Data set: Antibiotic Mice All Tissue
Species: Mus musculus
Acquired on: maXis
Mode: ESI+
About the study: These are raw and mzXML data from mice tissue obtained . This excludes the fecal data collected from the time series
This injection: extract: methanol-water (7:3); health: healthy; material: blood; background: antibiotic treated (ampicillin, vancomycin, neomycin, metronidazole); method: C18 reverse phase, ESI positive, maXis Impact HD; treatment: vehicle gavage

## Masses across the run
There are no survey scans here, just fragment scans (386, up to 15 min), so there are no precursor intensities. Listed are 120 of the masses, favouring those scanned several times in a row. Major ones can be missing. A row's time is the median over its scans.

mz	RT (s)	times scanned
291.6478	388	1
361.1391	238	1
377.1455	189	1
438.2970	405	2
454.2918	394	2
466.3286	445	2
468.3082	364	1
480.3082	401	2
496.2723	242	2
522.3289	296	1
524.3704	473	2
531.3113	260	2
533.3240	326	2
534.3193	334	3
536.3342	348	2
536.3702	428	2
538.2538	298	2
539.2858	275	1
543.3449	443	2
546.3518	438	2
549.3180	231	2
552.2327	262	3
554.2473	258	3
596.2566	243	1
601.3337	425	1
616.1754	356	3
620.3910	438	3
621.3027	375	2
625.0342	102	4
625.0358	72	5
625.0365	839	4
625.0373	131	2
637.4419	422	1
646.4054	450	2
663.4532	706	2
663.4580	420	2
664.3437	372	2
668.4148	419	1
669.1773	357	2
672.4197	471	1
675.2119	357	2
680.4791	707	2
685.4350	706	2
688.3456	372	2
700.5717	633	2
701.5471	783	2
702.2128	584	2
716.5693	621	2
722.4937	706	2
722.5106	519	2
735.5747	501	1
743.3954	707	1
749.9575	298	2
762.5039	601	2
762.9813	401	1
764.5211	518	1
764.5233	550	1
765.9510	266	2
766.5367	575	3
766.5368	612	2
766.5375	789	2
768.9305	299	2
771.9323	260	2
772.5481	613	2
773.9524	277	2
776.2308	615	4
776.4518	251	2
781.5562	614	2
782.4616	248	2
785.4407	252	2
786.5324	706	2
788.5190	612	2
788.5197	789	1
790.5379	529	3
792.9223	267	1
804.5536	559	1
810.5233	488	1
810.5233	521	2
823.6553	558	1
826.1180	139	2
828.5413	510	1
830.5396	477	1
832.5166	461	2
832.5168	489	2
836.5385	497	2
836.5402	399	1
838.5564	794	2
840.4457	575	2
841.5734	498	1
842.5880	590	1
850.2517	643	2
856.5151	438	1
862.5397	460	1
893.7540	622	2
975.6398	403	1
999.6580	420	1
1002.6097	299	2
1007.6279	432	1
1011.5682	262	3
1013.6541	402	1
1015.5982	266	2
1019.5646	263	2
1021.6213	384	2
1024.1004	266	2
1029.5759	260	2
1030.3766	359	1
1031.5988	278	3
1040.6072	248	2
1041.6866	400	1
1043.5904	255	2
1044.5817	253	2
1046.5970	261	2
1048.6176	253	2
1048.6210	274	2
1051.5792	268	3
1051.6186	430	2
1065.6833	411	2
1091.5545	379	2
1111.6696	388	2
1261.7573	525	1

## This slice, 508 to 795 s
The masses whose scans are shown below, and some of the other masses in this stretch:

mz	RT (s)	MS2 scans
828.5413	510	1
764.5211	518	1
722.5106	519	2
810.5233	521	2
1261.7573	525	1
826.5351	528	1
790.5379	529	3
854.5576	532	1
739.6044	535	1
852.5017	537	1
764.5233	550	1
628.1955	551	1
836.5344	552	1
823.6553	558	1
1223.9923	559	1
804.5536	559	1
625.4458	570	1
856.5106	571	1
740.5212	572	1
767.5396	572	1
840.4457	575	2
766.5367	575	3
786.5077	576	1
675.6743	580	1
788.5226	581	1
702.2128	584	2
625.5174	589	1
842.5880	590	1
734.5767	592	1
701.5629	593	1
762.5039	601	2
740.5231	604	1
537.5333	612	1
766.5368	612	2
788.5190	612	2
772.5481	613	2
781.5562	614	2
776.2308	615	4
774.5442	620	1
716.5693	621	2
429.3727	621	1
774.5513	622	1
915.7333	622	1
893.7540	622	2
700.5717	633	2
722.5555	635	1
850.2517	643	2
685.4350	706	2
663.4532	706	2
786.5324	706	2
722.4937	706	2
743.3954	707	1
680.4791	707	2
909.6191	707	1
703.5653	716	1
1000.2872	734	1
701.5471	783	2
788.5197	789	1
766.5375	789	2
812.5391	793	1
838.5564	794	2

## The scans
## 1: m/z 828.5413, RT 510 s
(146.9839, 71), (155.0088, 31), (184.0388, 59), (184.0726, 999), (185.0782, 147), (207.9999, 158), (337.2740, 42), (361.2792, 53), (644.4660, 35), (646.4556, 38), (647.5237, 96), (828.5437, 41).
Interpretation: Likely formula C44H78NO11P ([M+H]+, ion C44H79NO11P+). Likely class: Glycerophospholipids.
Candidates for C44H78NO11P [M+H]+, with the chance of each:
CCCCCC=CCC1C(=CC2OC2CCCC(=O)OC(COC(=O)CCCCCCCCCCCCCCC)COP(=O)([O-])OCC[N+](C)(C)C)C(=O)CC1O: 0.41
CCCCCCC=CCCCCCCCC(=O)OCC(COP(=O)([O-])OCC[N+](C)(C)C)OC(=O)CCCC=CCC1C(=O)CC(O)C1C=CC(O)CCCCC: 0.03
not listed: 0.56
Annotated peaks:
146.9839 C4H4O4P+
207.9999 C5H7NO6P+
337.2740 C21H37O3+
647.5237 C40H71O6+
828.5437 precursor

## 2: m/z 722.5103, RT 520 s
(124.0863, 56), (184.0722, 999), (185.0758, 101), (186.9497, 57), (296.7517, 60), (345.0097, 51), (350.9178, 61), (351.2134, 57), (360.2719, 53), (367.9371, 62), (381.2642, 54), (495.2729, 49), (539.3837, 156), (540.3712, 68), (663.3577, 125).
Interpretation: Tentative composition C41H73NO7P+. Likely class: Glycerophospholipids.
Annotated peaks:
539.3837 C31H56O5P+

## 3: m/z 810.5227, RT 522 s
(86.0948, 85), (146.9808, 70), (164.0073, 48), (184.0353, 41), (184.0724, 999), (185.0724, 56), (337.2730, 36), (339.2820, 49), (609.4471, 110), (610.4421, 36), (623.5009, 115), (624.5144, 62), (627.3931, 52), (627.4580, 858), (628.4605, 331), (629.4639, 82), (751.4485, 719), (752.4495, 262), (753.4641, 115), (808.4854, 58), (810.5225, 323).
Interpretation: Neutral losses: C3H9N to 751.4485. By mass alone: 86.0948 C5H12N+.

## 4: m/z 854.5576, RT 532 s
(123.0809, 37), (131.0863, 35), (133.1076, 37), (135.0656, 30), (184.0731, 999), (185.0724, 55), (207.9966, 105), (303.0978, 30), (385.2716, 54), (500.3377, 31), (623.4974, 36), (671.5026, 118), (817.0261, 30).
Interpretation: Tentative composition C46H81NO11P+.

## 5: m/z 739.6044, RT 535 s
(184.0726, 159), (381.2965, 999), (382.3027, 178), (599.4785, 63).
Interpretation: Composition C42H84NaO8+; not identified further.

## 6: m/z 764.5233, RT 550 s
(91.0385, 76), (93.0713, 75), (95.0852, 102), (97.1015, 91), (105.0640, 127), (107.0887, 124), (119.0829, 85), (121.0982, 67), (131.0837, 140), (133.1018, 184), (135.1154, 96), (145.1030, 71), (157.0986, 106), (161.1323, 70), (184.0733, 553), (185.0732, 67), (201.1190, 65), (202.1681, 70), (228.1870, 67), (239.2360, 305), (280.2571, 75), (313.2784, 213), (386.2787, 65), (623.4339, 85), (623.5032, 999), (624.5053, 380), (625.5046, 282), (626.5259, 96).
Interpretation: Composition C43H75NO8P+; not identified further.
Annotated peaks:
91.0385 C3H7O3+
93.0713 C7H9+
95.0852 C7H11+
97.1015 C7H13+
133.1018 C10H13+
135.1154 C10H15+
161.1323 C12H17+
239.2360 C16H31O+
386.2787 C21H41NO3P+
623.5032 C41H67O4+

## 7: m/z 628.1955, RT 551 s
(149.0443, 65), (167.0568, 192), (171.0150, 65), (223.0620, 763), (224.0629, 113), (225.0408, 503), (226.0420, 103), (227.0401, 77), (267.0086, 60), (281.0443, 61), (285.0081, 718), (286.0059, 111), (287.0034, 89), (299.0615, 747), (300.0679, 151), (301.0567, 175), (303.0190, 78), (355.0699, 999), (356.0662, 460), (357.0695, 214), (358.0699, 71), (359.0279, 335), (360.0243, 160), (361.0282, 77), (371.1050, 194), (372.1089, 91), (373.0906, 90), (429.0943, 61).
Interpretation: Likely siloxane background ion.

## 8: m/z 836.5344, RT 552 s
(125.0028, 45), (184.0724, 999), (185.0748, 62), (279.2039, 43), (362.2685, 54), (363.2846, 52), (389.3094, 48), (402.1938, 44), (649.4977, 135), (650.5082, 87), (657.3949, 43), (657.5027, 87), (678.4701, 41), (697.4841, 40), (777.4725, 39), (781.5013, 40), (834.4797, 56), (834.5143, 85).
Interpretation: Probably PS 40:6, C46H78NO10P, as [M+H]+. This scan alone may not settle the call.
Annotated peaks:
362.2685 C22H36NO3+
678.4701 C35H69NO9P+

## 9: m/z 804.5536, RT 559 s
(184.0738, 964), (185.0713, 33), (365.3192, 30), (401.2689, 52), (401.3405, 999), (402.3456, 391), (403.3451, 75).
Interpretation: Lipid: PC 38:7 (C46H78NO8P, [M+H]+).
Annotated peaks:
401.3405 C27H45O2+

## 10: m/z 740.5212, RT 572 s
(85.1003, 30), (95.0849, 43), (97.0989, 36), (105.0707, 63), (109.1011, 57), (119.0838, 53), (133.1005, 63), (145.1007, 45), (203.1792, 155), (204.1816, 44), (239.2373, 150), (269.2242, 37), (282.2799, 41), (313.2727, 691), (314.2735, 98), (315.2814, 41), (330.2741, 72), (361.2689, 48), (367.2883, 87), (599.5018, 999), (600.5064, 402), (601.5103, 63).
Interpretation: Lipid: PE 36:4 (C41H74NO8P, [M+H]+).
Annotated peaks:
95.0849 C7H11+
105.0707 C8H9+
109.1011 C8H13+
119.0838 C9H11+
133.1005 C10H13+
145.1007 C11H13+
203.1792 C15H23+
239.2373 C16H31O+
282.2799 C18H36NO+
313.2727 C19H37O3+
599.5018 C39H67O4+

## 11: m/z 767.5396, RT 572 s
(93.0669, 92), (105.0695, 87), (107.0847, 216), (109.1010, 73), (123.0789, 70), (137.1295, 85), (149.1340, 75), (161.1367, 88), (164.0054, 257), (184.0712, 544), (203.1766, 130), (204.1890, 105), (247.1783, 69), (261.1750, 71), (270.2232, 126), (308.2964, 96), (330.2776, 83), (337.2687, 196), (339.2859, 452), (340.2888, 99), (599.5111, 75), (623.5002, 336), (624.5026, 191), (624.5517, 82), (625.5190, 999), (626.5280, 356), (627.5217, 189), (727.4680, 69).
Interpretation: Tentative composition C43H77NO8P+. Likely class: Glycerophospholipids. The selected precursor is its M+1 isotope peak.

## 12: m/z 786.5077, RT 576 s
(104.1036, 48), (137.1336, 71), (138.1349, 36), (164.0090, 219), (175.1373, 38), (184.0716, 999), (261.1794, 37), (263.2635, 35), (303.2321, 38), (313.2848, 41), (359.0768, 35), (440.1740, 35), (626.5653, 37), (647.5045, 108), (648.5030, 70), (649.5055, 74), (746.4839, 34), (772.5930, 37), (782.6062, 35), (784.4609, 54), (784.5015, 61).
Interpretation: Composition C43H74NNaO8P+; not identified further. Likely class: Glycerophospholipids. Another ion of the same compound would help confirm this.
Annotated peaks:
137.1336 C10H17+

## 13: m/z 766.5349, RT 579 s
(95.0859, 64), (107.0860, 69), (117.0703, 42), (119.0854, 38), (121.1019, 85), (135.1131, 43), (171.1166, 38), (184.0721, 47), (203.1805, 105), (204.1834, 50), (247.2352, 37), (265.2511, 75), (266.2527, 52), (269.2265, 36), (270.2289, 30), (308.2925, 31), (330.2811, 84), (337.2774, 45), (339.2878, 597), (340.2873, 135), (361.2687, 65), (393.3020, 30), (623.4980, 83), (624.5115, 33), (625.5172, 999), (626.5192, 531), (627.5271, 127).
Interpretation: phosphatidylethanolamine; PE 38:5; C43H76NO8P; [M+H]+. Only the total of carbons and double bonds is known.
Annotated peaks:
95.0859 C7H11+
107.0860 C8H11+
117.0703 C9H9+
121.1019 C9H13+
203.1805 C15H23+
265.2511 C18H33O+
330.2811 C22H36NO+
339.2878 C21H39O3+
340.2873 C20H38NO3+

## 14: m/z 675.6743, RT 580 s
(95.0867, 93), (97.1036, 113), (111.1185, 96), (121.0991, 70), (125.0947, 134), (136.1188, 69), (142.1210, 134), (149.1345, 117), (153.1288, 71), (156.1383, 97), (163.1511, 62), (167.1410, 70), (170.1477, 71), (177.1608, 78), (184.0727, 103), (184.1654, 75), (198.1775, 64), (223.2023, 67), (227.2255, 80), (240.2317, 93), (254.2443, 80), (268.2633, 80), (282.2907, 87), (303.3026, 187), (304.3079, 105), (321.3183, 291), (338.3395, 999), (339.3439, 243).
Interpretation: Composition C44H87N2O2+; not identified further. Likely class: Fatty Acyls.
Annotated peaks:
95.0867 C7H11+
111.1185 C8H15+
125.0947 C8H13O+
142.1210 C8H16NO+
153.1288 C10H17O+
156.1383 C9H18NO+
177.1608 C8H21N2O2+
240.2317 C15H30NO+
268.2633 C17H34NO+
321.3183 C22H41O+
338.3395 C22H44NO+

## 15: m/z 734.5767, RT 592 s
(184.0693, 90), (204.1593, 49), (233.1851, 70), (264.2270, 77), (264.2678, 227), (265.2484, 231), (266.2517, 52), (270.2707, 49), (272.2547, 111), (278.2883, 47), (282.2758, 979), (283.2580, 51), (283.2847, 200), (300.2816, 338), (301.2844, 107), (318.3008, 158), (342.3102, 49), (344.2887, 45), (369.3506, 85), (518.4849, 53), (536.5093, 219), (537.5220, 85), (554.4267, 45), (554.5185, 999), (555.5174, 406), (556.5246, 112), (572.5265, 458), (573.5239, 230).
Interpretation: Likely formula C40H79NO10 ([M+H]+, ion C40H80NO10+). Likely class: Fatty Acyls.
Annotated peaks:
204.1593 C10H22NO3+
264.2678 C18H34N+
282.2758 C18H36NO+
318.3008 C18H40NO3+
369.3506 C27H45+
537.5220 C35H69O3+
554.4267 C28H60NO9+
554.5185 C34H68NO4+
555.5174 C38H67O2+
572.5265 C34H70NO5+
573.5239 C38H69O3+

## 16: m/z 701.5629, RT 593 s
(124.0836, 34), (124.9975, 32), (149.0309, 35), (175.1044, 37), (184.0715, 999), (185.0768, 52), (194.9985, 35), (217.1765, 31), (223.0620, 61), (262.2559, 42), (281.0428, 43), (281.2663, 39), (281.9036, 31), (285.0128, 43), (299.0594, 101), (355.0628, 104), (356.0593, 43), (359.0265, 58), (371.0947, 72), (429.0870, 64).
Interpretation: Fragments are those of a sphingomyelin. Mass fits SM 34:2;O2, C39H77N2O6P, as [M+H]+.

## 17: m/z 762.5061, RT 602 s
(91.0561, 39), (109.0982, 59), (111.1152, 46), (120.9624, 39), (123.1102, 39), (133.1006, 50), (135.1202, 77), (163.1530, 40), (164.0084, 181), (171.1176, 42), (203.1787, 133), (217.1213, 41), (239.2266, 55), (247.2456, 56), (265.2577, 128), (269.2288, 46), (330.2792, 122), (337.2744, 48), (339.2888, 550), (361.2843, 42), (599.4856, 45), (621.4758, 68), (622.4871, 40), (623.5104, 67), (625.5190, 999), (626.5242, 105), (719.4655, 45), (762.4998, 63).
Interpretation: Probably PE 36:4, C41H74NO8P, as [M+Na]+. Another ion of the same compound would help confirm this.
Annotated peaks:
111.1152 C8H15+
133.1006 C10H13+
164.0084 C2H8NNaO4P+
171.1176 C13H15+
269.2288 C20H29+
625.5190 C39H70NaO4+
719.4655 C39H69NaO8P+ (loss of C2H5N)
762.4998 precursor

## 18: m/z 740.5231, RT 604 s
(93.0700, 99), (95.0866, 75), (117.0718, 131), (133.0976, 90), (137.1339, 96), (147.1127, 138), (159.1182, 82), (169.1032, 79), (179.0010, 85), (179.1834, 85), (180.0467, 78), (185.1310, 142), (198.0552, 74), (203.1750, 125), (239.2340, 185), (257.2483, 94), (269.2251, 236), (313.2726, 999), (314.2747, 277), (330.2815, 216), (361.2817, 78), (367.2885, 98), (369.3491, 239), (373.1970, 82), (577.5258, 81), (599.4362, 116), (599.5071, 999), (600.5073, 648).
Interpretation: Elutes with scan 17, and together they fit one molecule, C41H74NO8P, as [M+Na]+ there and [M+H]+ here. [M+H]+ of PE 36:4, C41H74NO8P (rule-based lipid annotation).
Annotated peaks:
93.0700 C7H9+
95.0866 C7H11+
137.1339 C10H17+
159.1182 C12H15+
185.1310 C14H17+
198.0552 C12H8NO2+
257.2483 C16H33O2+
269.2251 C20H29+
313.2726 C19H37O3+
330.2815 C22H36NO+
369.3491 C27H45+
599.5071 C39H67O4+
600.5073 C35H71NO4P+

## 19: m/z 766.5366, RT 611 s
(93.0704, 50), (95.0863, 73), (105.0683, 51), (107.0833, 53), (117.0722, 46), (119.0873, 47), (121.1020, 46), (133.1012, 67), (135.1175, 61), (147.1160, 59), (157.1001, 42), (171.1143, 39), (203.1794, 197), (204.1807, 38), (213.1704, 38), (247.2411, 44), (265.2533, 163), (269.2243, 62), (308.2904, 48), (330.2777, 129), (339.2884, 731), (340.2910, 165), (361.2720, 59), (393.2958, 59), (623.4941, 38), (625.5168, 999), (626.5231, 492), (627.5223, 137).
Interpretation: PE 38:5, C43H76NO8P, [M+H]+; phosphatidylethanolamine by its class-specific fragments. Only the total of carbons and double bonds is known.
Annotated peaks:
93.0704 C7H9+
95.0863 C7H11+
105.0683 C8H9+
121.1020 C9H13+
133.1012 C10H13+
135.1175 C10H15+
147.1160 C11H15+
157.1001 C12H13+
203.1794 C15H23+
247.2411 C18H31+
265.2533 C18H33O+
269.2243 C20H29+
330.2777 C22H36NO+
339.2884 C21H39O3+
361.2720 C23H37O3+
393.2958 C24H41O4+

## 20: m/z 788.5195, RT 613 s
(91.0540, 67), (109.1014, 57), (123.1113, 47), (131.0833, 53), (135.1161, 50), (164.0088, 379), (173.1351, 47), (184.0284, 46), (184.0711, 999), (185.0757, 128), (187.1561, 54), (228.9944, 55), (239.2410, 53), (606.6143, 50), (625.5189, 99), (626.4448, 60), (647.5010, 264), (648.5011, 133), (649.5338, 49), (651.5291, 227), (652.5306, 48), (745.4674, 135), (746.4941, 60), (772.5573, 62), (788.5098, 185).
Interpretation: Elutes with scan 19, and together they fit one molecule, C43H76NO8P, as [M+H]+ there and [M+Na]+ here. So this ion is probably C43H76NNaO8P+.
Annotated peaks:
91.0540 C7H7+
109.1014 C8H13+
135.1161 C10H15+

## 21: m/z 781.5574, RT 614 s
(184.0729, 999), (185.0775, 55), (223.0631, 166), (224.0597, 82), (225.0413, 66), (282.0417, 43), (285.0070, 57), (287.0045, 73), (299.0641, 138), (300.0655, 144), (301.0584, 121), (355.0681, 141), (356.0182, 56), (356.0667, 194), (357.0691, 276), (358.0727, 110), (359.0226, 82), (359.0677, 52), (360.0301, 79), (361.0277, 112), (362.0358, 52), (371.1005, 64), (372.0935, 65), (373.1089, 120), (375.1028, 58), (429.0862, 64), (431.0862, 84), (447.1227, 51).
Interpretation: Tentatively the lipid PC 36:5 (C44H78NO8P, [M+H]+). The selected precursor is its M+1 isotope peak.

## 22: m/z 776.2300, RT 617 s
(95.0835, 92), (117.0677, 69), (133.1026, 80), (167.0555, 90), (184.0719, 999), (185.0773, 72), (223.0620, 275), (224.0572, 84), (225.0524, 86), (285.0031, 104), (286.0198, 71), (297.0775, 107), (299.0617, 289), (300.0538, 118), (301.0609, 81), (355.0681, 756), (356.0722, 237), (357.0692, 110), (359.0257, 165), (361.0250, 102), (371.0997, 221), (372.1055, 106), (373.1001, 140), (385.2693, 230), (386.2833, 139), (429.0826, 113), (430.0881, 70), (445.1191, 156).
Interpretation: Likely siloxane background ion.

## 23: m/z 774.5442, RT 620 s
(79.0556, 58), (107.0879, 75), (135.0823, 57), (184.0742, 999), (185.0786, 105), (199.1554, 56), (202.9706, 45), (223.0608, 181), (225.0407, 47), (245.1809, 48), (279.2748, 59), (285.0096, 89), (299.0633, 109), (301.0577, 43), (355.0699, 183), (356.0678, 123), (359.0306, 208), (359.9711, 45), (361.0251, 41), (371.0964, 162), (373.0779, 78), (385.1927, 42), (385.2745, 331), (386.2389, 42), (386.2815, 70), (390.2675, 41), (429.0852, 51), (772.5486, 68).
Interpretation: Composition C45H77NO7P+; not identified further.
Annotated peaks:
79.0556 C6H7+

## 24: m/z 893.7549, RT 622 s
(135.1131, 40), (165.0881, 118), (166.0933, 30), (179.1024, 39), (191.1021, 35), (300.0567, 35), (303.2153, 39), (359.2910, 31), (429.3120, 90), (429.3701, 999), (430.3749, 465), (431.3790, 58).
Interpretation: Tentative composition C58H101O6+. This scan alone may not settle the call.
Annotated peaks:
429.3120 C31H41O+
429.3701 C29H49O2+

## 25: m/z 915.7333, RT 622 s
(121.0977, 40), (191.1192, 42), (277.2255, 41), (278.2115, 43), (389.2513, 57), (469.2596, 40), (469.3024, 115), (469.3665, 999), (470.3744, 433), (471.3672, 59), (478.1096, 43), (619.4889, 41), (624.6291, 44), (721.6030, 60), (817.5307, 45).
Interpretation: Tentative composition C58H100NaO6+. Another ion of the same compound would help confirm this.
Annotated peaks:
389.2513 C27H33O2+
721.6030 C46H82NaO4+

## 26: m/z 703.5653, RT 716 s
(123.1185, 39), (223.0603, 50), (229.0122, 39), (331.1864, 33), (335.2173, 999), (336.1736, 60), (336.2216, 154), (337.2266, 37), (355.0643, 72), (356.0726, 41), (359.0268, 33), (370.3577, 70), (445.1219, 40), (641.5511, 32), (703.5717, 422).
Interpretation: Tentatively the lipid CE 18:2;O2 (C45H76O4, [M+Na]+). This scan alone may not settle the call.
Annotated peaks:
335.2173 C18H32NaO4+

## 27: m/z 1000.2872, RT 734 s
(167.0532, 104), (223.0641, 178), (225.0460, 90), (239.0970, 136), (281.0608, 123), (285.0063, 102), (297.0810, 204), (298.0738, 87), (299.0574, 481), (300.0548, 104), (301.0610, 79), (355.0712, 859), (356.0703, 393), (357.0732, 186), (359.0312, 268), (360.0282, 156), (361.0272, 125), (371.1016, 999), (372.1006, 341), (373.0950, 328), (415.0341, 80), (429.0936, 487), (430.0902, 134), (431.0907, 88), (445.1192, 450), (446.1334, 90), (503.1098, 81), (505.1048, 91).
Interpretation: Likely siloxane background ion.

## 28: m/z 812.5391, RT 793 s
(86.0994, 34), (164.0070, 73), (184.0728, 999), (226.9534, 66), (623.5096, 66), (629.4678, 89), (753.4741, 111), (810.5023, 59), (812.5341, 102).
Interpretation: Likely formula C44H78NO10P ([M+H]+, ion C44H79NO10P+). Likely class: Glycerophospholipids.
Annotated peaks:
753.4741 C41H70O10P+ (loss of C3H9N)
812.5341 precursor

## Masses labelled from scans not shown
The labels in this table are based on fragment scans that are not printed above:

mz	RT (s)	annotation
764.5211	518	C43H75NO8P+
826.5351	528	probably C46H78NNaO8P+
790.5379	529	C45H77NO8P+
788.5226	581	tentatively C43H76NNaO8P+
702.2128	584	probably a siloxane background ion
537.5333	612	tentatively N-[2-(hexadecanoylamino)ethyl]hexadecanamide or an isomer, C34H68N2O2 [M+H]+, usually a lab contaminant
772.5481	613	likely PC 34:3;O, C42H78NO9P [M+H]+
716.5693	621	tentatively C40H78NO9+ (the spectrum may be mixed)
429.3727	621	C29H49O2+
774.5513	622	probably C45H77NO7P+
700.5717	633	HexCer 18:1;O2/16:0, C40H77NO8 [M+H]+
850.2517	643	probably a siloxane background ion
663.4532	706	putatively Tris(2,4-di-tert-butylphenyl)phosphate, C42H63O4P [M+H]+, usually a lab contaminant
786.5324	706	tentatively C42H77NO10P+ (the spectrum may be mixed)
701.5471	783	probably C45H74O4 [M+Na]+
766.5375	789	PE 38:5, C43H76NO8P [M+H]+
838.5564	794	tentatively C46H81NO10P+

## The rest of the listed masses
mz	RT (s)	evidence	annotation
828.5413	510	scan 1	probably C44H78NO11P [M+H]+
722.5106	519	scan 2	tentatively C41H73NO7P+
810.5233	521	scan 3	unknown
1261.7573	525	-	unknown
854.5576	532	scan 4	tentatively C46H81NO11P+
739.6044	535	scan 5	C42H84NaO8+
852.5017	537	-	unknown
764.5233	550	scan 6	C43H75NO8P+
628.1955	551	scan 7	probably a siloxane background ion
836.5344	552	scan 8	likely PS 40:6, C46H78NO10P [M+H]+
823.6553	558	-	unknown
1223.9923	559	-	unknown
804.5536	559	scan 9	PC 38:7, C46H78NO8P [M+H]+
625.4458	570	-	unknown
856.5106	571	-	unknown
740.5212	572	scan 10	PE 36:4, C41H74NO8P [M+H]+
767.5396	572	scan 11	perhaps an isotope peak of C43H77NO8P+
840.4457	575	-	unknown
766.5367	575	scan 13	PE 38:5, C43H76NO8P [M+H]+
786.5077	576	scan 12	probably C43H74NNaO8P+
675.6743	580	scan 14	C44H87N2O2+
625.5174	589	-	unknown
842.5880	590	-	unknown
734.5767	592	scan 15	probably C40H79NO10 [M+H]+
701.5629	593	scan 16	SM 34:2;O2, C39H77N2O6P [M+H]+
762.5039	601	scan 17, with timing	probably [M+Na]+ of the molecule that gives 740.5231 (PE 36:4)
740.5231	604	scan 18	PE 36:4, C41H74NO8P [M+H]+
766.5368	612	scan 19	PE 38:5, C43H76NO8P [M+H]+
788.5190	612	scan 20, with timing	probably [M+Na]+ of the molecule that gives 766.5368 (PE 38:5)
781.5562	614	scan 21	perhaps an isotope peak of C44H79NO8P+
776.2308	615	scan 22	probably a siloxane background ion
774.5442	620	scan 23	C45H77NO7P+
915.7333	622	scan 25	tentatively C58H100NaO6+
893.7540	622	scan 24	tentatively C58H101O6+
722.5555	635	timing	probably [M+Na]+ of the molecule that gives 700.5717 (HexCer 18:1;O2/16:0)
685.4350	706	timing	probably [M+Na]+ of the molecule that gives 663.4532 (putatively Tris(2,4-di-tert-butylphenyl)phosphate), usually a lab contaminant
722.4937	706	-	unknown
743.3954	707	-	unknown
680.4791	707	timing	probably [M+NH4]+ of the molecule that gives 663.4532 (putatively Tris(2,4-di-tert-butylphenyl)phosphate), usually a lab contaminant
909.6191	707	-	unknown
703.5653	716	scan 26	tentatively CE 18:2;O2, C45H76O4 [M+Na]+
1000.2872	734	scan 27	probably a siloxane background ion
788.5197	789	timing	probably [M+Na]+ of the molecule that gives 766.5375 (PE 38:5)
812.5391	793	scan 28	probably C44H78NO10P [M+H]+

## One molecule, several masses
- At 604 s, 2 masses probably come from one molecule, PE 36:4 (C41H74NO8P): 740.5231 [M+H]+ and 762.5039 [M+Na]+.
- At 612 s, 2 masses probably come from one molecule, PE 38:5 (C43H76NO8P): 766.5368 [M+H]+ and 788.5190 [M+Na]+.
- At 633 s, 2 masses probably come from one molecule, HexCer 18:1;O2/16:0 (C40H77NO8): 700.5717 [M+H]+ and 722.5555 [M+Na]+.
- At 706 s, 3 masses probably come from one molecule, putatively Tris(2,4-di-tert-butylphenyl)phosphate (C42H63O4P), usually a lab contaminant: 663.4532 [M+H]+, 685.4350 [M+Na]+ and 680.4791 [M+NH4]+.
- At 789 s, 2 masses probably come from one molecule, PE 38:5 (C43H76NO8P): 766.5375 [M+H]+ and 788.5197 [M+Na]+.